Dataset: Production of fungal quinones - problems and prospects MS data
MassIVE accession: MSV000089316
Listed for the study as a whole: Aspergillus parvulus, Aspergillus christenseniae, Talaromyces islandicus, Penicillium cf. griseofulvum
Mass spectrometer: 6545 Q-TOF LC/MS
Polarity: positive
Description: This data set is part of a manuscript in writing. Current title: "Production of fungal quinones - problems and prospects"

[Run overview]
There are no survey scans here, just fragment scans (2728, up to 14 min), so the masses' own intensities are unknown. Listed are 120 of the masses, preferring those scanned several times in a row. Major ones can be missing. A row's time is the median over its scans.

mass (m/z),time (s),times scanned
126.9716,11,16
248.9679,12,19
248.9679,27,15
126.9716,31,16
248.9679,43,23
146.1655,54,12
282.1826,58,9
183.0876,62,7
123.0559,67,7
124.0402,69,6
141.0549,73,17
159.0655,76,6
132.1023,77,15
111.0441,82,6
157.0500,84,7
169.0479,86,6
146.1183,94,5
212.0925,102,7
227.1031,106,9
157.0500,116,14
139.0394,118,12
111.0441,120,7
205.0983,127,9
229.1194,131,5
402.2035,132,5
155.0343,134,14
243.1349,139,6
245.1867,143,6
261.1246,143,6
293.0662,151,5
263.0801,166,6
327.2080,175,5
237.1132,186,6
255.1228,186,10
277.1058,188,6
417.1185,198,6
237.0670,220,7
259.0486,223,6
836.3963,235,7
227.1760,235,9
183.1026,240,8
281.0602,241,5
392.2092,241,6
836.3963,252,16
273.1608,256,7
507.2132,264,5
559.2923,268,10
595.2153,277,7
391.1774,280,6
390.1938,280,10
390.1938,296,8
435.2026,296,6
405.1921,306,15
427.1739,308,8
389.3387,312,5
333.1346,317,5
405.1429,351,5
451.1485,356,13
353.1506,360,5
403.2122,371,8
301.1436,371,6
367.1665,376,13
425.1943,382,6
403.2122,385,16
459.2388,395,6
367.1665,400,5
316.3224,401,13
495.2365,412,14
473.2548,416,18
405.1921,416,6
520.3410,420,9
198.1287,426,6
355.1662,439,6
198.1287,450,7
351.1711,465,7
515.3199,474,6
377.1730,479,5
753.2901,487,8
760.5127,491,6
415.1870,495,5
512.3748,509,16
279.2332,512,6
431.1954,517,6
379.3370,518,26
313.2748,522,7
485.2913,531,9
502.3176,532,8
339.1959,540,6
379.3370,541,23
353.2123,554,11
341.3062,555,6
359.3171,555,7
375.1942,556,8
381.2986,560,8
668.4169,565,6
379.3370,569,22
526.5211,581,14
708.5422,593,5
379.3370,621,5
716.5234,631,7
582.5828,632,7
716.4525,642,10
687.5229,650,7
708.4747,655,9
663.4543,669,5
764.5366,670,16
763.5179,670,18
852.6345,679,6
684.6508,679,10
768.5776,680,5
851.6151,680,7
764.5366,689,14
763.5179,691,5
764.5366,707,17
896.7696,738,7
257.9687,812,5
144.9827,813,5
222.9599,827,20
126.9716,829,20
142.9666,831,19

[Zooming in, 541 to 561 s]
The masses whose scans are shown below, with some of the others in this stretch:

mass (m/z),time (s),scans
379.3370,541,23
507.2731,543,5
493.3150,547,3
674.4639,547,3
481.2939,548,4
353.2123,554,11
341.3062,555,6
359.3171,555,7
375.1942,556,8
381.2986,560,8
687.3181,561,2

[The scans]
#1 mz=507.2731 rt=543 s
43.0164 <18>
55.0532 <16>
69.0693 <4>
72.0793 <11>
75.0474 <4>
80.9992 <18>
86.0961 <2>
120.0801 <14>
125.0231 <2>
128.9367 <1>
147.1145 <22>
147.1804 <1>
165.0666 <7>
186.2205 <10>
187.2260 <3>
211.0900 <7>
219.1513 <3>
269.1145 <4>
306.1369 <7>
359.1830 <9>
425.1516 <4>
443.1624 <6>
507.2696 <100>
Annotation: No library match. No confident formula. Small ions: 120.0801 C8H10N+, 86.0961 C5H12N+, 69.0693 C5H9+, 55.0532 C4H7+.

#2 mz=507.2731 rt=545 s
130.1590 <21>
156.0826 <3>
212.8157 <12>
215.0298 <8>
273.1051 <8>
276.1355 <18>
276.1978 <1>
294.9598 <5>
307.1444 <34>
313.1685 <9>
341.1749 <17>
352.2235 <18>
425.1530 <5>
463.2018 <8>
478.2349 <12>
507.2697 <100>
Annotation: Best ion formula, uncertain: C29H40NaO6+. This scan alone may not settle the call.

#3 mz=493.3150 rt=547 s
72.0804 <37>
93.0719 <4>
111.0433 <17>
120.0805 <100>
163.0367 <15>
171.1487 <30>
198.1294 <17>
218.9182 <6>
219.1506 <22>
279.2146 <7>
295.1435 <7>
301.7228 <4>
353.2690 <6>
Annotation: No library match. No confident formula. Small ions: 120.0805 C8H10N+, 72.0804 C4H10N+.

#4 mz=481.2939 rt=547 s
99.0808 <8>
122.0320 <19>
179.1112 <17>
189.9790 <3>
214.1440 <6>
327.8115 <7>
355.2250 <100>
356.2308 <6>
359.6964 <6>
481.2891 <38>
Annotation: C28H42NaO5+; most likely C28H42O5 as [M+Na]+. No structure assigned. This scan alone may not settle the call.
Assigned peaks:
- m/z 99.0808 C6H11O+
- m/z 481.2891 C28H42NaO5+ (precursor)
Candidates for C28H42O5 [M+Na]+, with the chance of each:
- Chaxine B, CC(C)C(C)C=CC(C)C1CCC2C(=CC(=O)OC3(C)CCC(O)CC3=O)C(=O)CCC21C (0.29)
- none of these (0.71)

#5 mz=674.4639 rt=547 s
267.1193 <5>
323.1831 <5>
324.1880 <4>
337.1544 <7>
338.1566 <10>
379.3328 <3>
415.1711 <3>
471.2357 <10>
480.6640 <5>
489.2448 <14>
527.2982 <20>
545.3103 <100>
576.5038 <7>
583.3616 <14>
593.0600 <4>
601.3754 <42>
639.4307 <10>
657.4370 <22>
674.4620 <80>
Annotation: Tentatively CC(C)(C)c1cc(CCC(=O)OCC(CO)(CO)COC(=O)CCc2cc(C(C)(C)C)c(O)c(C(C)(C)C)c2)cc(C(C)(C)C)c1O (C39H60O8, [M+NH4]+). Likely class: Benzene and substituted derivatives. This scan alone may not settle the call.
Assigned peaks:
- m/z 323.1831 C18H27O5+
- m/z 338.1566 C17H24NO6+
- m/z 489.2448 C27H37O8+
- m/z 545.3103 C31H45O8+
- m/z 601.3754 C35H53O8+
- m/z 657.4370 C39H61O8+
- m/z 674.4620 C39H64NO8+ (precursor)
Candidates for C39H60O8 [M+NH4]+, with the chance of each:
- CC(C)(C)c1cc(CCC(=O)OCC(CO)(CO)COC(=O)CCc2cc(C(C)(C)C)c(O)c(C(C)(C)C)c2)cc(C(C)(C)C)c1O (0.68)
- none of these (0.32)

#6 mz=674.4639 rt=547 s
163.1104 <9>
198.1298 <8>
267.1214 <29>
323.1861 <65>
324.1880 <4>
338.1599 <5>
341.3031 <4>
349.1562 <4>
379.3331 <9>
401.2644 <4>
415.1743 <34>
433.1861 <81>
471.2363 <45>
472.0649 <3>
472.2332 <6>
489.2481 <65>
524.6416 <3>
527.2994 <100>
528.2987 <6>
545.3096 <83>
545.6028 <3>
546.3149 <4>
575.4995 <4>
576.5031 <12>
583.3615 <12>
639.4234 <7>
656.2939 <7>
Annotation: The ion is C39H64NO8+.
Assigned peaks:
- m/z 163.1104 C11H15O+
- m/z 267.1214 C14H19O5+
- m/z 338.1599 C17H24NO6+
- m/z 379.3331 C28H43+
- m/z 433.1861 C23H29O8+
- m/z 489.2481 C27H37O8+
- m/z 545.3096 C31H45O8+
- m/z 639.4234 C39H59O7+

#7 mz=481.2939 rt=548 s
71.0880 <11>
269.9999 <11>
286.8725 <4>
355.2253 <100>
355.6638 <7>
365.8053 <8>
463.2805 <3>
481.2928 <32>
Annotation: C28H42NaO5+; most likely C28H42O5 as [M+Na]+. No structure assigned. This scan alone may not settle the call.
Candidates for C28H42O5 [M+Na]+, with the chance of each:
- Chaxine B, CC(C)C(C)C=CC(C)C1CCC2C(=CC(=O)OC3(C)CCC(O)CC3=O)C(=O)CCC21C (0.29)
- none of these (0.71)

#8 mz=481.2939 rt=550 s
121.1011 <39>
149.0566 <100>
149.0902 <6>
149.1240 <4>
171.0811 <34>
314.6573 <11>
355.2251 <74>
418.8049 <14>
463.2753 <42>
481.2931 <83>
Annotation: C28H42NaO5+; most likely C28H42O5 as [M+Na]+. No structure assigned. This scan alone may not settle the call.
Assigned peaks:
- m/z 121.1011 C9H13+
- m/z 149.0566 C7H10NaO2+
- m/z 481.2931 C28H42NaO5+ (precursor)
Candidates for C28H42O5 [M+Na]+, with the chance of each:
- Chaxine B, CC(C)C(C)C=CC(C)C1CCC2C(=CC(=O)OC3(C)CCC(O)CC3=O)C(=O)CCC21C (0.29)
- none of these (0.71)

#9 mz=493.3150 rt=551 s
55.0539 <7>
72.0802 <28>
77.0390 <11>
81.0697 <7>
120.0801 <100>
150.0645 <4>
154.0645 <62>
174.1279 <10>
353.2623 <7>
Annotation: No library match. No confident formula. Small ions: 174.1279 C12H16N+, 120.0801 C8H10N+, 81.0697 C6H9+, 77.0390 C6H5+, 72.0802 C4H10N+, 55.0539 C4H7+.

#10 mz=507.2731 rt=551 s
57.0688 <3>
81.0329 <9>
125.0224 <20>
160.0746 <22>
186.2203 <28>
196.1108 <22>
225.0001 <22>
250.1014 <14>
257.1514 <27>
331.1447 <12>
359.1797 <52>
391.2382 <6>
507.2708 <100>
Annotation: Best ion formula, uncertain: C29H40NaO6+. Another ion of the same compound would help confirm this.

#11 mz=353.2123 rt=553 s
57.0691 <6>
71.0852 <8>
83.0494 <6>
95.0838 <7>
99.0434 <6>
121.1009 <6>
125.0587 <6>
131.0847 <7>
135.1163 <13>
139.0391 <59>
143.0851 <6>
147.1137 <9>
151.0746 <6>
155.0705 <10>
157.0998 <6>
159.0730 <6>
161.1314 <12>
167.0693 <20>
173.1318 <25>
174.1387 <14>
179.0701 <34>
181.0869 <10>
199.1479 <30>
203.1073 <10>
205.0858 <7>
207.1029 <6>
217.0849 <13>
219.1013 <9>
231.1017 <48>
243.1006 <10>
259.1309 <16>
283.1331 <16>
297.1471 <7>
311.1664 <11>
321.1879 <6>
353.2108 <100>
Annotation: C23H29O3+; most likely C23H28O3 as [M+H]+. No structure assigned.
Assigned peaks:
- m/z 57.0691 C4H9+
- m/z 71.0852 C5H11+
- m/z 83.0494 C5H7O+
- m/z 99.0434 C5H7O2+
- m/z 121.1009 C9H13+
- m/z 125.0587 C7H9O2+
- m/z 131.0847 C10H11+
- m/z 135.1163 C10H15+
- m/z 139.0391 C7H7O3+
- m/z 143.0851 C11H11+
- m/z 151.0746 C9H11O2+
- m/z 155.0705 C8H11O3+
- m/z 157.0998 C12H13+
- m/z 161.1314 C12H17+
- m/z 167.0693 C9H11O3+
- m/z 173.1318 C13H17+
- m/z 174.1387 C13H18+•
- m/z 179.0701 C10H11O3+
- m/z 199.1479 C15H19+
- m/z 203.1073 C13H15O2+
- m/z 205.0858 C12H13O3+
- m/z 217.0849 C13H13O3+
- m/z 219.1013 C13H15O3+
- m/z 231.1017 C14H15O3+
- m/z 243.1006 C15H15O3+
- m/z 259.1309 C16H19O3+
- m/z 283.1331 C18H19O3+
- m/z 297.1471 C19H21O3+
- m/z 353.2108 C23H29O3+ (precursor)
Candidates for C23H28O3 [M+H]+, with the chance of each:
- Citreomontanin, CC=C(C)C=C(C)C=C(C)C=CC=CC=Cc1oc(=O)cc(OC)c1C (0.26)
- Citreoviripyrone A, COc1cc(=O)oc(C=CC=CC2C(C)C3(C)C=C(C)C=C(C)C23)c1C (0.19)
- CCC=C(C)C=C(C)C=CC=CC=CC=Cc1oc(=O)cc(OC)c1C (0.04)
- none of these (0.51)

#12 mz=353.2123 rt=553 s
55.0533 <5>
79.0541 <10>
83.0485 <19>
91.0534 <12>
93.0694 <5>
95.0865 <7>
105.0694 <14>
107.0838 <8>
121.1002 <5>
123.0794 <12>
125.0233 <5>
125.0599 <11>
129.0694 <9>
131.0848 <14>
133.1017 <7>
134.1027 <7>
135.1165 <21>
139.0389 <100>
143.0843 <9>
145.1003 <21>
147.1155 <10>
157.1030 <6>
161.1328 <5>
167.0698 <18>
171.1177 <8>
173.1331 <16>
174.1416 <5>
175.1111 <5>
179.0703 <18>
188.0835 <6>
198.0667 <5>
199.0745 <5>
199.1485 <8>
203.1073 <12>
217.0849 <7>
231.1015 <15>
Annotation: C23H29O3+; most likely C23H28O3 as [M+H]+. No structure assigned.
Assigned peaks:
- m/z 55.0533 C4H7+
- m/z 79.0541 C6H7+
- m/z 83.0485 C5H7O+
- m/z 91.0534 C7H7+
- m/z 93.0694 C7H9+
- m/z 105.0694 C8H9+
- m/z 121.1002 C9H13+
- m/z 123.0794 C8H11O+
- m/z 125.0233 C6H5O3+
- m/z 125.0599 C7H9O2+
- m/z 129.0694 C10H9+
- m/z 131.0848 C10H11+
- m/z 133.1017 C10H13+
- m/z 135.1165 C10H15+
- m/z 139.0389 C7H7O3+
- m/z 143.0843 C11H11+
- m/z 145.1003 C11H13+
- m/z 147.1155 C11H15+
- m/z 161.1328 C12H17+
- m/z 167.0698 C9H11O3+
- m/z 175.1111 C12H15O+
- m/z 179.0703 C10H11O3+
- m/z 199.0745 C13H11O2+
- m/z 199.1485 C15H19+
- m/z 203.1073 C13H15O2+
- m/z 217.0849 C13H13O3+
- m/z 231.1015 C14H15O3+
Candidates for C23H28O3 [M+H]+, with the chance of each:
- Citreoviripyrone A, COc1cc(=O)oc(C=CC=CC2C(C)C3(C)C=C(C)C=C(C)C23)c1C (0.22)
- Citreomontanin, CC=C(C)C=C(C)C=C(C)C=CC=CC=Cc1oc(=O)cc(OC)c1C (0.13)
- CCC=C(C)C=C(C)C=CC=CC=CC=Cc1oc(=O)cc(OC)c1C (0.06)
- none of these (0.59)

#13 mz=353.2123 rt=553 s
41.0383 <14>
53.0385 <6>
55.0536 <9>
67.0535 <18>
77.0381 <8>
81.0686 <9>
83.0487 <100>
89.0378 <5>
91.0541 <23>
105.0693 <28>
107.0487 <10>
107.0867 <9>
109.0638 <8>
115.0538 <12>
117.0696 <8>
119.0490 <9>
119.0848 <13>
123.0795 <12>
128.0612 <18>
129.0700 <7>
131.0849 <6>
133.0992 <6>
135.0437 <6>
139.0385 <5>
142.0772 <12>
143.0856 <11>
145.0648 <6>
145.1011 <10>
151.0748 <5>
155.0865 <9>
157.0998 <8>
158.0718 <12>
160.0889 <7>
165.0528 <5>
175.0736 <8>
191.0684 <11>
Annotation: C23H29O3+; most likely C23H28O3 as [M+H]+. No structure assigned.
Assigned peaks:
- m/z 41.0383 C3H5+
- m/z 53.0385 C4H5+
- m/z 55.0536 C4H7+
- m/z 67.0535 C5H7+
- m/z 77.0381 C6H5+
- m/z 81.0686 C6H9+
- m/z 83.0487 C5H7O+
- m/z 89.0378 C7H5+
- m/z 91.0541 C7H7+
- m/z 105.0693 C8H9+
- m/z 107.0487 C7H7O+
- m/z 109.0638 C7H9O+
- m/z 115.0538 C9H7+
- m/z 117.0696 C9H9+
- m/z 119.0490 C8H7O+
- m/z 119.0848 C9H11+
- m/z 123.0795 C8H11O+
- m/z 128.0612 C10H8+•
- m/z 129.0700 C10H9+
- m/z 131.0849 C10H11+
- m/z 135.0437 C8H7O2+
- m/z 139.0385 C7H7O3+
- m/z 142.0772 C11H10+•
- m/z 143.0856 C11H11+
- m/z 145.0648 C10H9O+
- m/z 145.1011 C11H13+
- m/z 151.0748 C9H11O2+
- m/z 157.0998 C12H13+
- m/z 158.0718 C11H10O+•
- m/z 165.0528 C9H9O3+
- m/z 175.0736 C11H11O2+
- m/z 191.0684 C11H11O3+
Candidates for C23H28O3 [M+H]+, with the chance of each:
- Citreoviripyrone A, COc1cc(=O)oc(C=CC=CC2C(C)C3(C)C=C(C)C=C(C)C23)c1C (0.23)
- Citreomontanin, CC=C(C)C=C(C)C=C(C)C=CC=CC=Cc1oc(=O)cc(OC)c1C (0.05)
- COc1oc(CCC(C)=CC(C)=Cc2ccc(C)cc2)c(C)c(=O)c1C (0.04)
- CCC=C(C)C=C(C)C=CC=CC=CC=Cc1oc(=O)cc(OC)c1C (0.04)
- none of these (0.64)

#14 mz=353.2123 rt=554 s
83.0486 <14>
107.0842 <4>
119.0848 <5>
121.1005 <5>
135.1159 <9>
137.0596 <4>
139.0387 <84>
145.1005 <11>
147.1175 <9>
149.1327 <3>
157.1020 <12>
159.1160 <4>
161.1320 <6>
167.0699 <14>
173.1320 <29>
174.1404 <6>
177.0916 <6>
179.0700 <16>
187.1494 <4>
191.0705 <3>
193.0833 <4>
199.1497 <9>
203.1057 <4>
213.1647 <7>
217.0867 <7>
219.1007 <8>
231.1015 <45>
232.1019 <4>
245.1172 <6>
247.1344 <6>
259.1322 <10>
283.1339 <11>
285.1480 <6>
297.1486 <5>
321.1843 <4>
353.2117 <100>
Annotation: C23H29O3+; most likely C23H28O3 as [M+H]+. No structure assigned.
Assigned peaks:
- m/z 83.0486 C5H7O+
- m/z 107.0842 C8H11+
- m/z 119.0848 C9H11+
- m/z 121.1005 C9H13+
- m/z 135.1159 C10H15+
- m/z 137.0596 C8H9O2+
- m/z 139.0387 C7H7O3+
- m/z 145.1005 C11H13+
- m/z 149.1327 C11H17+
- m/z 159.1160 C12H15+
- m/z 161.1320 C12H17+
- m/z 167.0699 C9H11O3+
- m/z 173.1320 C13H17+
- m/z 177.0916 C11H13O2+
- m/z 179.0700 C10H11O3+
- m/z 191.0705 C11H11O3+
- m/z 203.1057 C13H15O2+
- m/z 219.1007 C13H15O3+
- m/z 231.1015 C14H15O3+
- m/z 245.1172 C15H17O3+
- m/z 259.1322 C16H19O3+
- m/z 283.1339 C18H19O3+
- m/z 285.1480 C18H21O3+
- m/z 297.1486 C19H21O3+
- m/z 321.1843 C22H25O2+
- m/z 353.2117 C23H29O3+ (precursor)
Candidates for C23H28O3 [M+H]+, with the chance of each:
- Citreomontanin, CC=C(C)C=C(C)C=C(C)C=CC=CC=Cc1oc(=O)cc(OC)c1C (0.26)
- Citreoviripyrone A, COc1cc(=O)oc(C=CC=CC2C(C)C3(C)C=C(C)C=C(C)C23)c1C (0.19)
- CCC=C(C)C=C(C)C=CC=CC=CC=Cc1oc(=O)cc(OC)c1C (0.04)
- none of these (0.51)

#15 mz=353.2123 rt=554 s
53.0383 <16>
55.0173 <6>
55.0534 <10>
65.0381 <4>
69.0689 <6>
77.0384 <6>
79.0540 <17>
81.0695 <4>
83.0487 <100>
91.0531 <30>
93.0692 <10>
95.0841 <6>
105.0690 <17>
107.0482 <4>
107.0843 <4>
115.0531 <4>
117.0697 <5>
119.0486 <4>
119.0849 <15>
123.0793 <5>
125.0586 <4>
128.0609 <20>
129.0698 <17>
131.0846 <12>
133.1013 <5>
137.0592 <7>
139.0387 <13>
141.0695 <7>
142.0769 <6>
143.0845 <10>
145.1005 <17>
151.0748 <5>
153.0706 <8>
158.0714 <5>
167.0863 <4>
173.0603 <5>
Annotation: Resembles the [M+H]+ spectrum of Drospirenone (CC12CCC(=O)C=C1C1CC1C1C2CCC2(C)C1C1CC1C21CCC(=O)O1, m/z 367.2268); the precursor differs by -CH2. 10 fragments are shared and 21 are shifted. So [M+H]+ of C23H28O3. The scaffold is a hypothesis.
Assigned peaks:
- m/z 53.0383 C4H5+
- m/z 55.0173 C3H3O+
- m/z 55.0534 C4H7+
- m/z 65.0381 C5H5+
- m/z 69.0689 C5H9+
- m/z 77.0384 C6H5+
- m/z 79.0540 C6H7+
- m/z 81.0695 C6H9+
- m/z 83.0487 C5H7O+
- m/z 91.0531 C7H7+
- m/z 93.0692 C7H9+
- m/z 95.0841 C7H11+
- m/z 105.0690 C8H9+
- m/z 107.0482 C7H7O+
- m/z 107.0843 C8H11+
- m/z 115.0531 C9H7+
- m/z 117.0697 C9H9+
- m/z 119.0849 C9H11+
- m/z 123.0793 C8H11O+
- m/z 128.0609 C10H8+•
- m/z 129.0698 C10H9+
- m/z 131.0846 C10H11+
- m/z 133.1013 C10H13+
- m/z 141.0695 C11H9+
- m/z 143.0845 C11H11+
- m/z 145.1005 C11H13+

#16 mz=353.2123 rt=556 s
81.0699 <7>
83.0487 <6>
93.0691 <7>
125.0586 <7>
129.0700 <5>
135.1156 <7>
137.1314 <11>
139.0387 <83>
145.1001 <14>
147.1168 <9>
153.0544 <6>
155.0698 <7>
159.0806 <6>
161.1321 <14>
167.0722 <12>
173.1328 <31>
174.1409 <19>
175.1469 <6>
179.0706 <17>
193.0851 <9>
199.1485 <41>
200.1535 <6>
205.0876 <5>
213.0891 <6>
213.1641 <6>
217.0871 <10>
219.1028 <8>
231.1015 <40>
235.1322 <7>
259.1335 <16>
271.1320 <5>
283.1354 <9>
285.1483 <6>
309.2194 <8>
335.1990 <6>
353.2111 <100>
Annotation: The ion is C23H29O3+.
Assigned peaks:
- m/z 81.0699 C6H9+
- m/z 83.0487 C5H7O+
- m/z 93.0691 C7H9+
- m/z 125.0586 C7H9O2+
- m/z 129.0700 C10H9+
- m/z 135.1156 C10H15+
- m/z 137.1314 C10H17+
- m/z 139.0387 C7H7O3+
- m/z 145.1001 C11H13+
- m/z 147.1168 C11H15+
- m/z 153.0544 C8H9O3+
- m/z 155.0698 C8H11O3+
- m/z 159.0806 C11H11O+
- m/z 161.1321 C12H17+
- m/z 173.1328 C13H17+
- m/z 174.1409 C13H18+•
- m/z 179.0706 C10H11O3+
- m/z 193.0851 C11H13O3+
- m/z 199.1485 C15H19+
- m/z 213.0891 C14H13O2+
- m/z 213.1641 C16H21+
- m/z 231.1015 C14H15O3+
- m/z 235.1322 C14H19O3+
- m/z 259.1335 C16H19O3+
- m/z 271.1320 C17H19O3+
- m/z 285.1483 C18H21O3+
- m/z 309.2194 C22H29O+
- m/z 335.1990 C23H27O2+
- m/z 353.2111 C23H29O3+ (precursor)

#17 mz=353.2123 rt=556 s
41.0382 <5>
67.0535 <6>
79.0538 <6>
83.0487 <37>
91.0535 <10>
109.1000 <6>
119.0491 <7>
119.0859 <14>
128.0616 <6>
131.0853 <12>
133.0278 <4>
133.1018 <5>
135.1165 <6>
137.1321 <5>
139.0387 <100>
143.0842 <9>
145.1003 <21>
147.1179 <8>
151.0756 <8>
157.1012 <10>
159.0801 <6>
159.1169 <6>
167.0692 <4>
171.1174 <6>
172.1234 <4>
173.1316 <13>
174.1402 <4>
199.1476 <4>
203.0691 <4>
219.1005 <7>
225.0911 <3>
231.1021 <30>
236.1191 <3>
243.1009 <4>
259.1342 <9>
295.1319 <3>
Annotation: C23H29O3+; most likely C23H28O3 as [M+H]+. No structure assigned.
Assigned peaks:
- m/z 41.0382 C3H5+
- m/z 67.0535 C5H7+
- m/z 79.0538 C6H7+
- m/z 83.0487 C5H7O+
- m/z 91.0535 C7H7+
- m/z 109.1000 C8H13+
- m/z 119.0491 C8H7O+
- m/z 119.0859 C9H11+
- m/z 131.0853 C10H11+
- m/z 133.1018 C10H13+
- m/z 135.1165 C10H15+
- m/z 137.1321 C10H17+
- m/z 139.0387 C7H7O3+
- m/z 143.0842 C11H11+
- m/z 145.1003 C11H13+
- m/z 151.0756 C9H11O2+
- m/z 157.1012 C12H13+
- m/z 159.0801 C11H11O+
- m/z 159.1169 C12H15+
- m/z 171.1174 C13H15+
- m/z 173.1316 C13H17+
- m/z 203.0691 C12H11O3+
- m/z 219.1005 C13H15O3+
- m/z 231.1021 C14H15O3+
- m/z 243.1009 C15H15O3+
Candidates for C23H28O3 [M+H]+, with the chance of each:
- Citreoviripyrone A, COc1cc(=O)oc(C=CC=CC2C(C)C3(C)C=C(C)C=C(C)C23)c1C (0.22)
- Citreomontanin, CC=C(C)C=C(C)C=C(C)C=CC=CC=Cc1oc(=O)cc(OC)c1C (0.13)
- CCC=C(C)C=C(C)C=CC=CC=CC=Cc1oc(=O)cc(OC)c1C (0.06)
- none of these (0.59)

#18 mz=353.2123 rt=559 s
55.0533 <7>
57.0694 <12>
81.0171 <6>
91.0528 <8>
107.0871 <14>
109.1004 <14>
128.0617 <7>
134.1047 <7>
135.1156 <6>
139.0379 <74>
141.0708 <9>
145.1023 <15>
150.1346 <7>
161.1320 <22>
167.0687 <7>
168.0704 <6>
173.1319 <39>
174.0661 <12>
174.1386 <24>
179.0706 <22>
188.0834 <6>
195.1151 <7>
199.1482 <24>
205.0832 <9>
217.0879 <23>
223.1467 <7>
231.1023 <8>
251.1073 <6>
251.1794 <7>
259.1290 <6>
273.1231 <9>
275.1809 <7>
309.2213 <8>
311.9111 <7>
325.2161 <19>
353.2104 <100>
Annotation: Tentatively Citreomontanin, CC=C(C)C=C(C)C=C(C)C=CC=CC=Cc1oc(=O)cc(OC)c1C (C23H28O3, [M+H]+).
Assigned peaks:
- m/z 55.0533 C4H7+
- m/z 57.0694 C4H9+
- m/z 91.0528 C7H7+
- m/z 109.1004 C8H13+
- m/z 135.1156 C10H15+
- m/z 139.0379 C7H7O3+
- m/z 161.1320 C12H17+
- m/z 167.0687 C9H11O3+
- m/z 173.1319 C13H17+
- m/z 174.0661 C11H10O2+•
- m/z 174.1386 C13H18+•
- m/z 179.0706 C10H11O3+
- m/z 195.1151 C15H15+
- m/z 199.1482 C15H19+
- m/z 223.1467 C17H19+
- m/z 231.1023 C14H15O3+
- m/z 251.1073 C17H15O2+
- m/z 251.1794 C19H23+
- m/z 309.2213 C22H29O+
- m/z 325.2161 C22H29O2+
- m/z 353.2104 C23H29O3+ (precursor)
Candidates for C23H28O3 [M+H]+, with the chance of each:
- Citreomontanin, CC=C(C)C=C(C)C=C(C)C=CC=CC=Cc1oc(=O)cc(OC)c1C (0.50)
- Citreoviripyrone A, COc1cc(=O)oc(C=CC=CC2C(C)C3(C)C=C(C)C=C(C)C23)c1C (0.04)
- none of these (0.46)

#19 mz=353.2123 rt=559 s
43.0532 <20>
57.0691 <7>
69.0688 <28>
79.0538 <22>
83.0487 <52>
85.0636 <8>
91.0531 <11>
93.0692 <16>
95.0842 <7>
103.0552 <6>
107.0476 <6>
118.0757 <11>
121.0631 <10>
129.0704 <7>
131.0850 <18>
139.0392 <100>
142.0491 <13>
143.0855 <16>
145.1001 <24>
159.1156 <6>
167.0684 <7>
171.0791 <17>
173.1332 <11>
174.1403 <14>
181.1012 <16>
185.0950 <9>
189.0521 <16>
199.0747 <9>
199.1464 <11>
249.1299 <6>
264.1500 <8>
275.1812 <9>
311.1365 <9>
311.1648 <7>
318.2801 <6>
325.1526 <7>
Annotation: C23H29O3+; most likely C23H28O3 as [M+H]+. No structure assigned. This scan alone may not settle the call.
Assigned peaks:
- m/z 43.0532 C3H7+
- m/z 57.0691 C4H9+
- m/z 69.0688 C5H9+
- m/z 79.0538 C6H7+
- m/z 83.0487 C5H7O+
- m/z 85.0636 C5H9O+
- m/z 91.0531 C7H7+
- m/z 93.0692 C7H9+
- m/z 95.0842 C7H11+
- m/z 107.0476 C7H7O+
- m/z 129.0704 C10H9+
- m/z 131.0850 C10H11+
- m/z 139.0392 C7H7O3+
- m/z 143.0855 C11H11+
- m/z 145.1001 C11H13+
- m/z 159.1156 C12H15+
- m/z 167.0684 C9H11O3+
- m/z 171.0791 C12H11O+
- m/z 174.1403 C13H18+•
- m/z 181.1012 C14H13+
- m/z 185.0950 C13H13O+
- m/z 199.0747 C13H11O2+
- m/z 199.1464 C15H19+
- m/z 311.1648 C20H23O3+
Candidates for C23H28O3 [M+H]+, with the chance of each:
- Citreomontanin, CC=C(C)C=C(C)C=C(C)C=CC=CC=Cc1oc(=O)cc(OC)c1C (0.24)
- Citreoviripyrone A, COc1cc(=O)oc(C=CC=CC2C(C)C3(C)C=C(C)C=C(C)C23)c1C (0.17)
- CCC=C(C)C=C(C)C=CC=CC=CC=Cc1oc(=O)cc(OC)c1C (0.04)
- none of these (0.55)

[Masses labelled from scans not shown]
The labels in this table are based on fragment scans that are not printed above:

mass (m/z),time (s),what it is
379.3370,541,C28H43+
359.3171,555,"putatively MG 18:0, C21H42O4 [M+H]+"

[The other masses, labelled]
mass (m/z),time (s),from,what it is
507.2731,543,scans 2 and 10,tentatively C29H40NaO6+
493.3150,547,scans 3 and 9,unknown
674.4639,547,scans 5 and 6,"tentatively CC(C)(C)c1cc(CCC(=O)OCC(CO)(CO)COC(=O)CCc2cc(C(C)(C)C)c(O)c(C(C)(C)C)c2)cc(C(C)(C)C)c1O, C39H60O8 [M+NH4]+, usually a lab contaminant"
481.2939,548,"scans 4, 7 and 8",probably C28H42O5 [M+Na]+
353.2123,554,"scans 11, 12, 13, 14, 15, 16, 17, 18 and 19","tentatively Citreomontanin, C23H28O3 [M+H]+"
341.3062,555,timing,probably [M+H-H2O]+ of the molecule that gives 359.3171 (putatively MG 18:0)
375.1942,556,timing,probably [M+Na]+ of the molecule that gives 353.2123 (tentatively Citreomontanin)
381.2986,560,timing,probably [M+Na]+ of the molecule that gives 359.3171 (putatively MG 18:0)
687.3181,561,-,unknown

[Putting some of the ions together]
- At 554 s, 2 masses probably come from one molecule, tentatively Citreomontanin (C23H28O3): 353.2123 [M+H]+ and 375.1942 [M+Na]+.
- At 555 s, 3 masses probably come from one molecule, putatively MG 18:0 (C21H42O4): 359.3171 [M+H]+, 381.2986 [M+Na]+ and 341.3062 [M+H-H2O]+.